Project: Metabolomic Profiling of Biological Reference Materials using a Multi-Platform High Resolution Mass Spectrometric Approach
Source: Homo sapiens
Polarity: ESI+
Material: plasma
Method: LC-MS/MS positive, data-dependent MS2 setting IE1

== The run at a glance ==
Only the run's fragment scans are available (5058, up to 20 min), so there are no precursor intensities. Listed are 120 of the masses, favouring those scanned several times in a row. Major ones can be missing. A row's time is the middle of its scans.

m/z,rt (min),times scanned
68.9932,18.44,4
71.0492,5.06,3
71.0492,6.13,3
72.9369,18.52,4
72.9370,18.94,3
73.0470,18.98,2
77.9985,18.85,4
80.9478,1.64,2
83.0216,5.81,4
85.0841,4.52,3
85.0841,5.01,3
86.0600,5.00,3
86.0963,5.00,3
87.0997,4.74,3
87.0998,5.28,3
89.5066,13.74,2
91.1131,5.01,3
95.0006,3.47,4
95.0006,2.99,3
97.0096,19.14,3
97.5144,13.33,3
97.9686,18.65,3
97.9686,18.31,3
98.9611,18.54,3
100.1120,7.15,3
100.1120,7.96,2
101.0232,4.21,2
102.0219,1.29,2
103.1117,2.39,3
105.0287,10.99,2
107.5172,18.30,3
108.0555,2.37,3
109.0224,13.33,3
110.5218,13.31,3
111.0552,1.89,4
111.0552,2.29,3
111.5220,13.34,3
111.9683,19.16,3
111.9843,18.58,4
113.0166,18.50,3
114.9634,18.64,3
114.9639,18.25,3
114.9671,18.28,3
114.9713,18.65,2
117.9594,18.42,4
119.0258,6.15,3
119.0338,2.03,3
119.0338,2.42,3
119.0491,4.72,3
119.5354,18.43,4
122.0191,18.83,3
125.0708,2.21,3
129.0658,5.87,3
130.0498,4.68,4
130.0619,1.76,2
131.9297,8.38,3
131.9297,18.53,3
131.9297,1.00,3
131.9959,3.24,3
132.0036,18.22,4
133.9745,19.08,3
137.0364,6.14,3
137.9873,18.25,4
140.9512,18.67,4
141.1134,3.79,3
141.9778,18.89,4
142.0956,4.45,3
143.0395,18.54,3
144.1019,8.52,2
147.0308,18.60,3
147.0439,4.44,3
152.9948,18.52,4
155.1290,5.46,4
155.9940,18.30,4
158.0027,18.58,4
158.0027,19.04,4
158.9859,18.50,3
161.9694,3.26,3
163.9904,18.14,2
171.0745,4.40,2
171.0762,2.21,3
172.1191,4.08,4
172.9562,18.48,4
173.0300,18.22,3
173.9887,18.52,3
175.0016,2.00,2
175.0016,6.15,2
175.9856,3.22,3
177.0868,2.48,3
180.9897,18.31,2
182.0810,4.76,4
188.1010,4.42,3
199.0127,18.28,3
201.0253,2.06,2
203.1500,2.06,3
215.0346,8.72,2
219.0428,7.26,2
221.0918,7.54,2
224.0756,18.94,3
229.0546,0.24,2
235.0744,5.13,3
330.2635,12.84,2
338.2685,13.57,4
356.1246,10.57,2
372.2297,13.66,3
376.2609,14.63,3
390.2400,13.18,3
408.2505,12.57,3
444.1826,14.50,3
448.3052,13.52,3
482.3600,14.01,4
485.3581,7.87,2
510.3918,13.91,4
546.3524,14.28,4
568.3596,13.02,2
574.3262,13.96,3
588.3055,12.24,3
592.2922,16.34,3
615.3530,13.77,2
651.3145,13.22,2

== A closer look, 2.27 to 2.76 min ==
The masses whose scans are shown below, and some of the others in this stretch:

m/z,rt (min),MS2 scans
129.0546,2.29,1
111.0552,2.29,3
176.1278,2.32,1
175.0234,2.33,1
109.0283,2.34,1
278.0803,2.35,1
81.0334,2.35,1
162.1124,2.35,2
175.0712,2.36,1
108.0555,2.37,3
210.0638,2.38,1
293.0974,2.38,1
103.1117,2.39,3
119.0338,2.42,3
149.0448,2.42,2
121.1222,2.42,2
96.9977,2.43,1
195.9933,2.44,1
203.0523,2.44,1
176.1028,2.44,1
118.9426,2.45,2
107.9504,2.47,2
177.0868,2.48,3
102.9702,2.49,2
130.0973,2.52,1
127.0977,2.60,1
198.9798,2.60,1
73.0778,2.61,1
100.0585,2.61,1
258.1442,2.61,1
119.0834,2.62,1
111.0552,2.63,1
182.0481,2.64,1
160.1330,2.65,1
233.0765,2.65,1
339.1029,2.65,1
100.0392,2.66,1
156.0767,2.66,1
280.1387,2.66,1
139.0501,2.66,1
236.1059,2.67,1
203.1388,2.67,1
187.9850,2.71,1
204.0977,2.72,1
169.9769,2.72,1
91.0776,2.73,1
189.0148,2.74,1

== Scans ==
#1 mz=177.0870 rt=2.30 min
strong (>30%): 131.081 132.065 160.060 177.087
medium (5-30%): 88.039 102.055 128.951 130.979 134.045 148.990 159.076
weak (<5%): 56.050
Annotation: Tentatively 2-[2-aminoethyl(carboxymethyl)amino]acetic acid, NCCN(CC(=O)O)CC(=O)O (C6H12N2O4, [M+H]+). Likely class: Carboxylic acids and derivatives.
Annotated peaks: 177.087: C6H13N2O4+ (precursor); 160.060: C6H10NO4+ (loss of NH3); 159.076: C6H11N2O3+ (loss of H2O); 134.045: C4H8NO4+ (loss of C2H5N); 132.065: C5H10NO3+ (loss of CH3NO); 131.081: C5H11N2O2+ (loss of CH2O2); 102.055: C4H8NO2+ (loss of C2H5NO2); 88.039: C3H6NO2+ (loss of C3H7NO2); 56.050: C3H6N+
Chance of each structure for C6H12N2O4 [M+H]+: 2-[2-aminoethyl(carboxymethyl)amino]acetic acid, NCCN(CC(=O)O)CC(=O)O: 0.52; Ethylenediaminediacetic acid, O=C(O)CNCCNCC(=O)O: 0.04; something else: 0.44

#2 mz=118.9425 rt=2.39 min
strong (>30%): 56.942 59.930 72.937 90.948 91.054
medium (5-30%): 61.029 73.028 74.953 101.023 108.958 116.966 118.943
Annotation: Reads as inorganic or metal-containing ion.

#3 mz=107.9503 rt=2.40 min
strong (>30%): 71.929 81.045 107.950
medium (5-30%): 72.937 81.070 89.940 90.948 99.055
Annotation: Reads as inorganic or metal-containing ion.

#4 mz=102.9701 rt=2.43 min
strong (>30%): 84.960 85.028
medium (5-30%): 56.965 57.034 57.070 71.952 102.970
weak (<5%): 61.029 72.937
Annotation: Reads as inorganic or metal-containing ion.

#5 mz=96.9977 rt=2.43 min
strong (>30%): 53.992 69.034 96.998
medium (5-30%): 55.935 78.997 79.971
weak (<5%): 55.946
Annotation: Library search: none. No confident formula. Mass differences fit HNCO to 53.992.

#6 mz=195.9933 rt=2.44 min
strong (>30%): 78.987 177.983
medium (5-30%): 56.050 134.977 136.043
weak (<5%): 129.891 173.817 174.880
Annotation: Reads as inorganic or metal-containing ion.

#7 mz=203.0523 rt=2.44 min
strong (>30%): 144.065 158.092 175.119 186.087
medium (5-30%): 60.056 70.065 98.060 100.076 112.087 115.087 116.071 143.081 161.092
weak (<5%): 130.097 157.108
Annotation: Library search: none. No confident formula. Fragments with one fitting formula: 98.060 C5H8NO+.

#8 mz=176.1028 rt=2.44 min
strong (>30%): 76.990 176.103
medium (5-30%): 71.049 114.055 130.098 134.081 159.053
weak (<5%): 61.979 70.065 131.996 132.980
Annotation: Composition C6H14N3O3+; not identified further. Much of the strong signal is not assigned to this ion.

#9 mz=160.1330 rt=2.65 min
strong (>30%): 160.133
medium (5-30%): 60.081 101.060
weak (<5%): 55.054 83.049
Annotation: Composition C8H18NO2+; not identified further.
Annotated peaks: 160.133: C8H18NO2+ (precursor); 101.060: C5H9O2+ (loss of C3H9N); 83.049: C5H7O+; 60.081: C3H10N+; 55.054: C4H7+

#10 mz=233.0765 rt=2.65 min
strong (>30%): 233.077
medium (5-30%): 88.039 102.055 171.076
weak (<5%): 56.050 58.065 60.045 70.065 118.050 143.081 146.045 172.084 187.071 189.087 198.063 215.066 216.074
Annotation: Composition C8H13N2O6+; not identified further. Likely class: Carboxylic acids and derivatives.
Annotated peaks: 233.077: C8H13N2O6+ (precursor); 216.074: C8H12N2O5+•; 215.066: C8H11N2O5+ (loss of H2O); 189.087: C7H13N2O4+ (loss of CO2); 187.071: C7H11N2O4+ (loss of CH2O2); 171.076: C7H11N2O3+ (loss of CH2O3); 146.045: C5H8NO4+ (loss of C3H5NO2); 143.081: C6H11N2O2+ (loss of C2H2O4); 118.050: C4H8NO3+; 102.055: C4H8NO2+; 88.039: C3H6NO2+; 70.065: C4H8N+; 60.045: C2H6NO+; 58.065: C3H8N+; 56.050: C3H6N+

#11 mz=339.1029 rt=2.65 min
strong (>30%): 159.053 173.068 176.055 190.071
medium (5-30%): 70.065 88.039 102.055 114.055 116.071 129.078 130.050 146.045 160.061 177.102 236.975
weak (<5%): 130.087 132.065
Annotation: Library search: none. No confident formula. Fragments with one fitting formula: 160.061 C6H10NO4+, 146.045 C5H8NO4+, 130.050 C5H8NO3+, 116.071 C5H10NO2+, 114.055 C5H8NO2+, 102.055 C4H8NO2+, 88.039 C3H6NO2+, 70.065 C4H8N+.

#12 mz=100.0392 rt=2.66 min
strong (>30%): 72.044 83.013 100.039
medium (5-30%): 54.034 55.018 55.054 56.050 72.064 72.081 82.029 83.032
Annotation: Ion C4H6NO2+, likely [M+H]+ of C4H5NO2; structure open.
Annotated peaks: 100.039: C4H6NO2+ (precursor); 83.013: C4H3O2+ (loss of NH3); 82.029: C4H4NO+ (loss of H2O); 72.044: C3H6NO+ (loss of CO); 56.050: C3H6N+ (loss of CO2); 55.018: C3H3O+ (loss of CH3NO); 54.034: C3H4N+ (loss of CH2O2)
Chance of each structure for C4H5NO2 [M+H]+: Succinimide, O=C1CCC(=O)N1: 0.33; 5-iminooxolan-2-one, N=C1CCC(=O)O1: 0.12; something else: 0.55

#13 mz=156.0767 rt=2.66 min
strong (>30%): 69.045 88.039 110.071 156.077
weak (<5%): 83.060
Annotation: C6H9N3O2, seen as [M+H]+. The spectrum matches 3-(1-Pyrazolyl)-alanine, NC(Cn1cccn1)C(=O)O (MSI level 2).
Annotated peaks: 156.077: C6H10N3O2+ (precursor); 110.071: C5H8N3+ (loss of CH2O2); 88.039: C3H6NO2+ (loss of C3H4N2); 83.060: C4H7N2+ (loss of C2H3NO2); 69.045: C3H5N2+ (loss of C3H5NO2)

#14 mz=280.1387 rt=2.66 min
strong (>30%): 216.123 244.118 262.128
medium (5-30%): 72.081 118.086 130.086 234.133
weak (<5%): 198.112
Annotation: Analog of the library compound (CC(C)CC(NC(C=O)C(O)C(O)C(O)CO)C(=O)O); mass difference -14.0157, -CH2. So [M+H]+ of C11H21NO7. Suggests one CH2 fewer (demethylated form or lower homolog). The scaffold is a hypothesis.
Annotated peaks: 262.128: C11H20NO6+ (loss of H2O); 244.118: C11H18NO5+ (loss of 2 H2O); 234.133: C10H20NO5+ (loss of CH2O2); 216.123: C10H18NO4+ (loss of CH2O2 + H2O); 198.112: C10H16NO3+; 118.086: C5H12NO2+; 72.081: C4H10N+

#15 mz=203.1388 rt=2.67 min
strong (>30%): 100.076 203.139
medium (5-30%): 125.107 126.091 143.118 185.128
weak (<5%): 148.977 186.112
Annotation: Composition C9H19N2O3+; not identified further.
Annotated peaks: 203.139: C9H19N2O3+ (precursor); 186.112: C9H16NO3+ (loss of NH3); 185.128: C9H17N2O2+ (loss of H2O); 143.118: C7H15N2O+ (loss of C2H4O2); 126.091: C7H12NO+ (loss of C2H7NO2); 125.107: C7H13N2+ (loss of C2H6O3); 100.076: C5H10NO+

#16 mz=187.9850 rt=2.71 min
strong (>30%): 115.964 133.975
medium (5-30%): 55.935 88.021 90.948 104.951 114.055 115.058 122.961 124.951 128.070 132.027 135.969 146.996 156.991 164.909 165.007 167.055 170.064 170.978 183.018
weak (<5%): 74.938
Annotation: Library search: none. No confident formula.

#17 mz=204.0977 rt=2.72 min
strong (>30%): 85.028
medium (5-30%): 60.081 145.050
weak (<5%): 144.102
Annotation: Composition C7H14N3O4+; not identified further. This ion alone may not settle the call.
Annotated peaks: 145.050: C6H9O4+ (loss of CH5N3); 85.028: C4H5O2+; 60.081: C3H10N+

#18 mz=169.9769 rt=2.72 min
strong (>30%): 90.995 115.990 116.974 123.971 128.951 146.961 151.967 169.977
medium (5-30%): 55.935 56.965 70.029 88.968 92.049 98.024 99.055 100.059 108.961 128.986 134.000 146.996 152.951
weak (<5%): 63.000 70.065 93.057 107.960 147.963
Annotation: Composition C4H6Cl2NO2+; not identified further.
Annotated peaks: 169.977: C4H6Cl2NO2+ (precursor); 152.951: C4H3Cl2O2+ (loss of NH3); 151.967: C4H4Cl2NO+ (loss of H2O); 134.000: C4H5ClNO2+ (loss of HCl); 128.951: C2H3Cl2O2+ (loss of C2H3N); 123.971: C3H4Cl2N+ (loss of CH2O2); 115.990: C4H3ClNO+; 108.961: C3H3Cl2+ (loss of CH3NO2); 90.995: C3H4ClO+ (loss of CH2ClNO); 70.029: C3H4NO+ (loss of CH2Cl2O); 63.000: C2H4Cl+

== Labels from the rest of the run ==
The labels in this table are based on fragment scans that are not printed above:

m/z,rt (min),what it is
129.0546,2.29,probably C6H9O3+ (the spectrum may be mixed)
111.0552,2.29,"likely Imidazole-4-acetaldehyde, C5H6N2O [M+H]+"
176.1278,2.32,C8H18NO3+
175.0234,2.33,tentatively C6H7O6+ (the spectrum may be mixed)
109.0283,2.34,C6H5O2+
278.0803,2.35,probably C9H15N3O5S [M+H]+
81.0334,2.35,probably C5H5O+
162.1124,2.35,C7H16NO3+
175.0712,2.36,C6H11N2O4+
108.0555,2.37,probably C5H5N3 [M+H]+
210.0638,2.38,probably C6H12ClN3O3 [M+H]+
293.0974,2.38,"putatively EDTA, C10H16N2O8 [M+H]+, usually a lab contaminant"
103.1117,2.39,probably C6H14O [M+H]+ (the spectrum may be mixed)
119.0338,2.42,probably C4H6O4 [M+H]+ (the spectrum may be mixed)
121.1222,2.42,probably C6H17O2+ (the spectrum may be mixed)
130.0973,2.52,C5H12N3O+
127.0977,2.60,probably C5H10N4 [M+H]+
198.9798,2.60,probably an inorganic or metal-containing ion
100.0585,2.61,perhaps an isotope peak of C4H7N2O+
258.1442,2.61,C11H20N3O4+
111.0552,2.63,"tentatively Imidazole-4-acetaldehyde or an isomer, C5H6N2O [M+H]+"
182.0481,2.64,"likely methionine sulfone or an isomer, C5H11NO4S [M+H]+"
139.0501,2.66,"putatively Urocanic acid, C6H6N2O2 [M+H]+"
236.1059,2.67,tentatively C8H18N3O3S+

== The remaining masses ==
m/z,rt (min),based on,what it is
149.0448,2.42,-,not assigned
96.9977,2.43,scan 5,not assigned
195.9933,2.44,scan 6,probably an inorganic or metal-containing ion
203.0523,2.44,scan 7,not assigned
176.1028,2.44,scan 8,probably C6H14N3O3+ (the spectrum may be mixed)
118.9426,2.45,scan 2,probably an inorganic or metal-containing ion
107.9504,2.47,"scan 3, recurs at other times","probably an inorganic or metal-containing ion (perhaps background, or a peak's tail)"
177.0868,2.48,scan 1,"tentatively 2-[2-aminoethyl(carboxymethyl)amino]acetic acid, C6H12N2O4 [M+H]+, usually a lab contaminant"
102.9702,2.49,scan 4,probably an inorganic or metal-containing ion
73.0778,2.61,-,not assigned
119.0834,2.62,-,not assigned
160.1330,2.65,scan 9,C8H18NO2+
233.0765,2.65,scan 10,C8H13N2O6+
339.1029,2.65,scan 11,not assigned
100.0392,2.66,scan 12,probably C4H5NO2 [M+H]+
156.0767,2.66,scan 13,"putatively 3-(1-Pyrazolyl)-alanine, C6H9N3O2 [M+H]+"
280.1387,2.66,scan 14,probably C11H21NO7 [M+H]+
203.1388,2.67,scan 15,C9H19N2O3+
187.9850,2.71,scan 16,not assigned
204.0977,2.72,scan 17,probably C7H14N3O4+
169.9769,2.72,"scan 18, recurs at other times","C4H6Cl2NO2+ (perhaps background, or a peak's tail)"
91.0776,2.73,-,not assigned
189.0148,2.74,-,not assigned